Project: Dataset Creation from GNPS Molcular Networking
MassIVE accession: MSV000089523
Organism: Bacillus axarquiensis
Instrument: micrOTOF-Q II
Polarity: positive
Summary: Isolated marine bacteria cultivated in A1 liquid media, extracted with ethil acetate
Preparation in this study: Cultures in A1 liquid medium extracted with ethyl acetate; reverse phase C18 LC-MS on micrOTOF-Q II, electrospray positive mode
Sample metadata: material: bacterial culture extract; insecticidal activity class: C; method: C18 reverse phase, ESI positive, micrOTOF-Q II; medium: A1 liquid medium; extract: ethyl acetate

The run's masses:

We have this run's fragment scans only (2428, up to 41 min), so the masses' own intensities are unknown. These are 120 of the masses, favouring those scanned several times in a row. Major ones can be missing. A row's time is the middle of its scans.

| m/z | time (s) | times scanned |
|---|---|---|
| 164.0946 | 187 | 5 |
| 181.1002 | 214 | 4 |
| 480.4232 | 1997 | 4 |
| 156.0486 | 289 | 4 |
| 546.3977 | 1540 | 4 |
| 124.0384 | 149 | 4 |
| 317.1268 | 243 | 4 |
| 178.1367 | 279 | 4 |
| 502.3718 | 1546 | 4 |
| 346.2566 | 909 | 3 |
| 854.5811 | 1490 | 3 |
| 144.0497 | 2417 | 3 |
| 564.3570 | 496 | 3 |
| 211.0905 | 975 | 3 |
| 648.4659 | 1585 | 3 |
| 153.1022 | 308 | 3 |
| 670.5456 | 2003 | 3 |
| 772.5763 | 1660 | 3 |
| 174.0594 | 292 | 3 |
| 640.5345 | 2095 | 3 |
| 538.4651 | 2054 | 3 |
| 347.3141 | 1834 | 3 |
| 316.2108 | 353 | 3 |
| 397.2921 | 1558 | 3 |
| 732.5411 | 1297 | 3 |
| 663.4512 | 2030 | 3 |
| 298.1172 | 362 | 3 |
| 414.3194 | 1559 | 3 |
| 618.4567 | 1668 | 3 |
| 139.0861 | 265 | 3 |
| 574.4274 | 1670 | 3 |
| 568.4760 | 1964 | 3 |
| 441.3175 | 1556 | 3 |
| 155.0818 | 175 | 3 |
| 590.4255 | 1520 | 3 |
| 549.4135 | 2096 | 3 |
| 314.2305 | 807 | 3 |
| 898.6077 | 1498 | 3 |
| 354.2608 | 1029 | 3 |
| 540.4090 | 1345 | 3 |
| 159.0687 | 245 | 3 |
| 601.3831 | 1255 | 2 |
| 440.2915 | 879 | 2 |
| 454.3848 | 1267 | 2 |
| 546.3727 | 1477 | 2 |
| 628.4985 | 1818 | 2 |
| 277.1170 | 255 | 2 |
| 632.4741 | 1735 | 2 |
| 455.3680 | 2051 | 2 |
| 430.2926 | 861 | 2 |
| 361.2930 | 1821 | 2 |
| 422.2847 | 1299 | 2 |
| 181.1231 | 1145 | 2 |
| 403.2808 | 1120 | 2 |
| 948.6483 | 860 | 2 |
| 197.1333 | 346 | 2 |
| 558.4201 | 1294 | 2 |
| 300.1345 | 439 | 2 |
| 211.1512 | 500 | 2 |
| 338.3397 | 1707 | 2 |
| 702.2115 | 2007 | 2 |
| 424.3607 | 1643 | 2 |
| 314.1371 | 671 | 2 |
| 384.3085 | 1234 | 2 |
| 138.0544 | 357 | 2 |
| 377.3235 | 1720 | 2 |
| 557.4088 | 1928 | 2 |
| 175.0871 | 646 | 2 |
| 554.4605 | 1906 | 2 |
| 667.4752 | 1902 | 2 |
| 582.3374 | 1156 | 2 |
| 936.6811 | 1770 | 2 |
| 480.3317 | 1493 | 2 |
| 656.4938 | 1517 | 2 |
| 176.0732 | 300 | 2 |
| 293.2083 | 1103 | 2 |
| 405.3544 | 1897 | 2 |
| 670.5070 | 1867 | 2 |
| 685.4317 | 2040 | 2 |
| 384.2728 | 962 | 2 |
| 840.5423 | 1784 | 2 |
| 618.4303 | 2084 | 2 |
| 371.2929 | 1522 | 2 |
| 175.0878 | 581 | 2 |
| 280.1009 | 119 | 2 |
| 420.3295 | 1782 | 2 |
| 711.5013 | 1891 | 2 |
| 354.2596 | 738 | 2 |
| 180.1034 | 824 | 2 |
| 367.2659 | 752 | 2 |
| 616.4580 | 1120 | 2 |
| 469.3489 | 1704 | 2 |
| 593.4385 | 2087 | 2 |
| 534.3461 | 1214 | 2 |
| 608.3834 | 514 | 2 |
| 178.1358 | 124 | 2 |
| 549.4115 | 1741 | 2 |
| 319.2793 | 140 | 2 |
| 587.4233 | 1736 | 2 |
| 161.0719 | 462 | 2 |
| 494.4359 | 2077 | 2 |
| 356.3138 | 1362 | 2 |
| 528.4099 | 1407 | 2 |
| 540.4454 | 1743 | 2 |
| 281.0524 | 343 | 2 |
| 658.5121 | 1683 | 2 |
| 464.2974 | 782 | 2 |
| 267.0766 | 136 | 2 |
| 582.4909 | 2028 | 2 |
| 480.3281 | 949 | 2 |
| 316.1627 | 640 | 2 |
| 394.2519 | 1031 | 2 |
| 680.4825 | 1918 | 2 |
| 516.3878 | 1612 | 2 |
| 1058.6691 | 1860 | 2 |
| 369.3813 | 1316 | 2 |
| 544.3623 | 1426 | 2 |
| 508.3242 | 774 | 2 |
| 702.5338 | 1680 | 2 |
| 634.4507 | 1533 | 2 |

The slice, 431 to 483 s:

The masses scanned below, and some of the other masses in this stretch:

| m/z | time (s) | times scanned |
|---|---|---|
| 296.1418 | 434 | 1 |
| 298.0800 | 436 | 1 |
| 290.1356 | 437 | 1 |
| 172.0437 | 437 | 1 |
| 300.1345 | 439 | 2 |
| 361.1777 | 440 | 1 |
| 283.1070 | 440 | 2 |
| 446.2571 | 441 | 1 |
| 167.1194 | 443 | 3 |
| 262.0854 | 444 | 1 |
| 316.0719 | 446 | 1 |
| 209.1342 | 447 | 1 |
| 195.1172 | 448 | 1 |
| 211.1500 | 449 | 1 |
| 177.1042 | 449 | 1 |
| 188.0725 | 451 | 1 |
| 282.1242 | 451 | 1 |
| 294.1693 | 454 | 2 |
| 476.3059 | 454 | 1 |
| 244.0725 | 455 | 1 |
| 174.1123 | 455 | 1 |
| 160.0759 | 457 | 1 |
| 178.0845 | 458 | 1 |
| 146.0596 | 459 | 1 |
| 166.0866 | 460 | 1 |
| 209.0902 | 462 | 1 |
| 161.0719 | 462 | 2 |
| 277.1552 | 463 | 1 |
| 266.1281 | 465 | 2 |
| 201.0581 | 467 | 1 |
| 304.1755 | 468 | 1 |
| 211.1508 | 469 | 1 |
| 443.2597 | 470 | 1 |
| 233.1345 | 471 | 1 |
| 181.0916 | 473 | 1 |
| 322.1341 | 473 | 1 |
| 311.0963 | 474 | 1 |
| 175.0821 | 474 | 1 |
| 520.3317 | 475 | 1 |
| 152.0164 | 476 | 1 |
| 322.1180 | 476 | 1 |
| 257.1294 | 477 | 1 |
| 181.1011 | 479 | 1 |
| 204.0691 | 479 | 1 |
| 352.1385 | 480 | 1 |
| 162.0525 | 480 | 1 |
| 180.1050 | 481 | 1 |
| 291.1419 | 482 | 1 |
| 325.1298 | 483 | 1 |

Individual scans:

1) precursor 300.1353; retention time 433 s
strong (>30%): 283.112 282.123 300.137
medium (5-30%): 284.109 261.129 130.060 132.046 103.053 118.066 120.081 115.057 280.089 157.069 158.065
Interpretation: The ion is C16H18N3O3+. A better scan would help confirm this.

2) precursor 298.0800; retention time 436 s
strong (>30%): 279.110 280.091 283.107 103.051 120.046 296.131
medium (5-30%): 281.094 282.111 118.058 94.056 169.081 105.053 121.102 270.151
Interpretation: Small ions: 105.053 C4H9O3+. Formula: undetermined. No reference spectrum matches.

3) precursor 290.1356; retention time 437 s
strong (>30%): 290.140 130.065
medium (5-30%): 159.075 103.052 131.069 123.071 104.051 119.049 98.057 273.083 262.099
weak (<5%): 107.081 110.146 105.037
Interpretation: Best ion formula, uncertain: C16H20NO4+.
Assigned peaks:
  290.140: C16H20NO4+ (precursor)
  130.065: C9H8N+
  119.049: C8H7O+
  104.051: C7H6N+
  103.052: C8H7+

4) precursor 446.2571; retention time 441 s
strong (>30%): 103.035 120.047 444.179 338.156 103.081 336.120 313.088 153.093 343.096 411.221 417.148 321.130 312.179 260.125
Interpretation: Mass differences fit H2O + NH3 to 411.221. Formula: undetermined. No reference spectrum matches.

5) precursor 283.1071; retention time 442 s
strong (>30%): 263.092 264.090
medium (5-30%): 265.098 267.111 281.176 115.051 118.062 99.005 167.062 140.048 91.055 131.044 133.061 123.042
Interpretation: Mass differences fit H2O to 265.098. Formula: undetermined. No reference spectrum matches.

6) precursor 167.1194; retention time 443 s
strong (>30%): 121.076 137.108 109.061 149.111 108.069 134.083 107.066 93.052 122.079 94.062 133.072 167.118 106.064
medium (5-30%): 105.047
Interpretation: Mass differences fit CH2O to 137.108. Small ions: 137.108 C8H13N2+. Formula: undetermined. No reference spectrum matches.

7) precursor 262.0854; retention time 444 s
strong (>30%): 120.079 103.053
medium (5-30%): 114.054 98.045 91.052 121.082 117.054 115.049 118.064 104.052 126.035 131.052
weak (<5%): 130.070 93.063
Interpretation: Tentative formulas, best first: C9H16N3O4S+, score 0.10. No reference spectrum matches.

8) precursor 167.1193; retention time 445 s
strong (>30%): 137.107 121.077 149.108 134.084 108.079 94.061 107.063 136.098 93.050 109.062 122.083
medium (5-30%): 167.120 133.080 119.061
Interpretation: Mass differences fit H2O to 149.108, C2H6O to 121.077. Small ions: 137.107 C8H13N2+. Formula: undetermined. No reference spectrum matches.

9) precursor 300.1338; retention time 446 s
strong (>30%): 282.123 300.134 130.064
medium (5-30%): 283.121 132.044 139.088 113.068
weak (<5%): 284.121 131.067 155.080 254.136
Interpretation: Likely formula C16H17N3O3 ([M+H]+, ion C16H18N3O3+).
Candidates for C16H17N3O3 [M+H]+, with the chance of each:
  O=C1C2CC3(O)c4ccccc4NC3N2C(=O)C2CCCN12, p=0.22
  O=C1NC(CC23OC2Nc2ccccc23)C(=O)N2CCCC12 (in silico), p=0.06
  CC12CCC(=O)N1C(Cc1c[nH]c3ccccc13)C(=O)N2O, p=0.04
  other, p=0.68
Assigned peaks:
  300.134: C16H18N3O3+ (precursor)
  282.123: C16H16N3O2+
  155.080: C7H11N2O2+
  132.044: C8H6NO+
  130.064: C9H8N+

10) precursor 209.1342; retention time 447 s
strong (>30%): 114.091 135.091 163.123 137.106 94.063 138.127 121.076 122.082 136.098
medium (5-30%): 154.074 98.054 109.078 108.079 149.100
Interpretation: Formula: undetermined. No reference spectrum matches.

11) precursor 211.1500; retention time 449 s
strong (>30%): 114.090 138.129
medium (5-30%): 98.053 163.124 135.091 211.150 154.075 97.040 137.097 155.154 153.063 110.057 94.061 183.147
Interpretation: Formula: undetermined. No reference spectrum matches.

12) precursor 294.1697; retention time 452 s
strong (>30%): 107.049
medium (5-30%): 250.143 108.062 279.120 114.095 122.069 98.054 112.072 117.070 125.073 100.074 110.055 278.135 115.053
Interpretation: Small ions: 117.070 C9H9+. Tentative formulas, best first: C16H24NO4+, score 0.27. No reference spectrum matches.

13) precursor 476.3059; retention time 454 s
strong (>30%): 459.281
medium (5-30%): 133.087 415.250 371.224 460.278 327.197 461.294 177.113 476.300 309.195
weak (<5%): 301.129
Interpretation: Mass differences fit NH3 to 459.281. Tentative formulas, best first: C26H42N3O5+, score 0.31. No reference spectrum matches.

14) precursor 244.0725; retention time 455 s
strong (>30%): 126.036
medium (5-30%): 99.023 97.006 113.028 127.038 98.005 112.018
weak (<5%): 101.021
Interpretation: Tentative formulas, best first: C9H14N3O3S+, score 0.44. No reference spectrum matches.

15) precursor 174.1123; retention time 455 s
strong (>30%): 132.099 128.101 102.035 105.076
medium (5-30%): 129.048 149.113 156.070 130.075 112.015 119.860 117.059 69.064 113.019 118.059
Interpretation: Best ion formula, uncertain: C8H16NO3+. Much of the strong signal is not assigned to this ion.

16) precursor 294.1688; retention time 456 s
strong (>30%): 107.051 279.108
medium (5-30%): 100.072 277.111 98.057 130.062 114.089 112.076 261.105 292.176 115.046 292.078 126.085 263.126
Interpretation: Mass differences fit CH5N to 263.126. Formula: undetermined. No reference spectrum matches.

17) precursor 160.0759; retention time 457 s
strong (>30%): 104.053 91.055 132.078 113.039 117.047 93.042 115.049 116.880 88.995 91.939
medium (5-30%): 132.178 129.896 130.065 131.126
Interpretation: Best ion formula, uncertain: C10H10NO+. A better scan would help confirm this. Much of the strong signal is not assigned to this ion.

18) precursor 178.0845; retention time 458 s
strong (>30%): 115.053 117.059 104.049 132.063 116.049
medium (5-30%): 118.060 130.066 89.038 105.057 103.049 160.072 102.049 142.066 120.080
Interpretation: Likely formula C10H11NO2 ([M+H]+, ion C10H12NO2+).
Assigned peaks:
  142.066: C10H8N+
  130.066: C9H8N+
  120.080: C8H10N+
  116.049: C8H6N+
  115.053: C9H7+
  104.049: C7H6N+
  89.038: C7H5+

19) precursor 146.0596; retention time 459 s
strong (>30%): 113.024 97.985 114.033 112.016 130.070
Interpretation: Best ion formula, uncertain: C9H8NO+. Much of the strong signal is not assigned to this ion.

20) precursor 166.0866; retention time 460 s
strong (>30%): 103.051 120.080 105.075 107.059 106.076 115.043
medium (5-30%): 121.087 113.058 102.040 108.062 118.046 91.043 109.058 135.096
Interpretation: Likely formula C9H11NO2 ([M+H]+, ion C9H12NO2+). Much of the strong signal is not assigned to this ion.

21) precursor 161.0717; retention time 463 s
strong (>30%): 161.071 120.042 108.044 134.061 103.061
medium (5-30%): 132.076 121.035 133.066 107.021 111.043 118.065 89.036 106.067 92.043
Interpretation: Mass differences fit HCN to 134.061. Tentative formulas, best first: C9H9N2O+, score 0.17. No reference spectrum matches.

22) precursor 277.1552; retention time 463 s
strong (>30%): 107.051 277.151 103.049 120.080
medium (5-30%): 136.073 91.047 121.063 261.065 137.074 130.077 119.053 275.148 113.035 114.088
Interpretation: The ion is C15H21N2O3+. A better scan would help confirm this.

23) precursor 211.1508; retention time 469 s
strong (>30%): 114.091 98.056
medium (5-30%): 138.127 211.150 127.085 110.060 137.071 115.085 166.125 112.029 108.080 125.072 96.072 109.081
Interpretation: Small ions: 115.085 C5H11N2O+. Formula: undetermined. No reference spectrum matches.

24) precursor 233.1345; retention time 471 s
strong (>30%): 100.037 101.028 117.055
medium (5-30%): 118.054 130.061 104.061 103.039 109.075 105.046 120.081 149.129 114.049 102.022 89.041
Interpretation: Small ions: 120.081 C8H10N+. Formula: undetermined. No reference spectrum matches.

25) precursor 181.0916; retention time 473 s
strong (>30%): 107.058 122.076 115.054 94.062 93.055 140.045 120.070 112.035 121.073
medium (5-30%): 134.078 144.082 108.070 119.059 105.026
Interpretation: Formula: undetermined. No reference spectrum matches.

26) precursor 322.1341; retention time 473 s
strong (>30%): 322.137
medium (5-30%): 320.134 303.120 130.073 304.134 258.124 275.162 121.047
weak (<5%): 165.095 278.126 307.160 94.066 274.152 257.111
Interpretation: Small ions: 94.066 C6H8N+. Formula: undetermined. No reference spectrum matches.

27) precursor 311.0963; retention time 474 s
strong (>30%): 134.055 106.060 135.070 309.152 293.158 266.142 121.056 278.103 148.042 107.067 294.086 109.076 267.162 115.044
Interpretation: Small ions: 109.076 C6H9N2+. Formula: undetermined. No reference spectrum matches.

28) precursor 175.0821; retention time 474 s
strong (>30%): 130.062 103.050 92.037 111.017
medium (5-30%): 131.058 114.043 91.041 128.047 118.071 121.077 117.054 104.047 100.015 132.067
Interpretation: Mass differences fit CH3NO to 130.062. Tentative formulas, best first: C5H11N4O3+, score 0.24. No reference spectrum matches.

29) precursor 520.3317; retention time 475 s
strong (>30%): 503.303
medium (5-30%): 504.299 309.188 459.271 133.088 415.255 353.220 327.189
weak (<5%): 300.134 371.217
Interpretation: Mass differences fit NH3 to 503.303. Tentative formulas, best first: C28H46N3O6+, score 0.27. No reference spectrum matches.

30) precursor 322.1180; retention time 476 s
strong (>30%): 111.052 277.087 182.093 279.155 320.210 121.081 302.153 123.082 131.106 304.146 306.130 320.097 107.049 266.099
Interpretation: Best ion formula, uncertain: C16H17N3NaO3+. This ion alone may not settle the call.

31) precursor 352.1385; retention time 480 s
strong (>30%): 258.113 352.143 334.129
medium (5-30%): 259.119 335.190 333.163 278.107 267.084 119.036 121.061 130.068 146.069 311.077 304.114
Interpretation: Mass differences fit H2O to 334.129. Tentative formulas, best first: C12H27NNaO7S+, score 0.11. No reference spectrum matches.

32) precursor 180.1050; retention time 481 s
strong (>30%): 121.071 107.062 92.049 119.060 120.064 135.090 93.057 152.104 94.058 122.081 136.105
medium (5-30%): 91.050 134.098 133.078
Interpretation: Mass differences fit CH2O2 to 134.098. Formula: undetermined. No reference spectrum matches.

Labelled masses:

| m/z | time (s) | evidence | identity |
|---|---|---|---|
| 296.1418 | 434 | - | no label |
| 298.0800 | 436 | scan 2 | no label |
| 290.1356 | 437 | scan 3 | tentatively C16H20NO4+ |
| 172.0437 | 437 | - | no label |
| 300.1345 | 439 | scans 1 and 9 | probably C16H17N3O3 [M+H]+ |
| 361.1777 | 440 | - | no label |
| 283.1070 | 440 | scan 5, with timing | probably [M+H-NH3]+ of the molecule that gives 300.1345 (C16H17N3O3) |
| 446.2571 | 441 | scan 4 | no label |
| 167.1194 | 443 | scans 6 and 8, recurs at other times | no label (perhaps background, or a peak's tail) |
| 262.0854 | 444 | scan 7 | no label |
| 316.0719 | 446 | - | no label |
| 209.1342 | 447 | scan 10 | no label |
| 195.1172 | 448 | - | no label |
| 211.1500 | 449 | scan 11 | no label |
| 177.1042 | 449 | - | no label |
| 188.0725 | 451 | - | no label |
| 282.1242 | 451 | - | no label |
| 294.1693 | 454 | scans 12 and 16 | no label |
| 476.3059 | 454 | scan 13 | no label |
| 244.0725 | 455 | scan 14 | no label |
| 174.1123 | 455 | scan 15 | tentatively C8H16NO3+ (the spectrum may be mixed) |
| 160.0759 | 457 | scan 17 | tentatively C10H10NO+ (the spectrum may be mixed) |
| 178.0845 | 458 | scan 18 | probably C10H11NO2 [M+H]+ |
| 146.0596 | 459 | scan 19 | tentatively C9H8NO+ (the spectrum may be mixed) |
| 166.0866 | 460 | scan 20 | probably C9H11NO2 [M+H]+ (the spectrum may be mixed) |
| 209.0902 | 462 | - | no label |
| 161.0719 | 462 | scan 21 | no label |
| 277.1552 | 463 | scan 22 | probably C15H21N2O3+ |
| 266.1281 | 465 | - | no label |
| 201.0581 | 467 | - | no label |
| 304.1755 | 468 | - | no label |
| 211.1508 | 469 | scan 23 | no label |
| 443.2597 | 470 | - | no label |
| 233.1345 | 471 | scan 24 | no label |
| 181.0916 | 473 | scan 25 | no label |
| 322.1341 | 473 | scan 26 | no label |
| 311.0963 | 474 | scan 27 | no label |
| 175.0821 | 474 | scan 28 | no label |
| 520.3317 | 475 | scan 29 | no label |
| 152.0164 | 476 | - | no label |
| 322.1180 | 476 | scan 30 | tentatively C16H17N3NaO3+ |
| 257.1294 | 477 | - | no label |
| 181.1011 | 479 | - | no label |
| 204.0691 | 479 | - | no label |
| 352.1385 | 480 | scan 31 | no label |
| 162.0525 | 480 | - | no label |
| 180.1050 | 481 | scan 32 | no label |
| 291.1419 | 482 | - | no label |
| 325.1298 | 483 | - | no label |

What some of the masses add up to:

- At 439 s, 2 masses probably come from one molecule, C16H17N3O3: 300.1345 [M+H]+ and 283.1070 [M+H-NH3]+.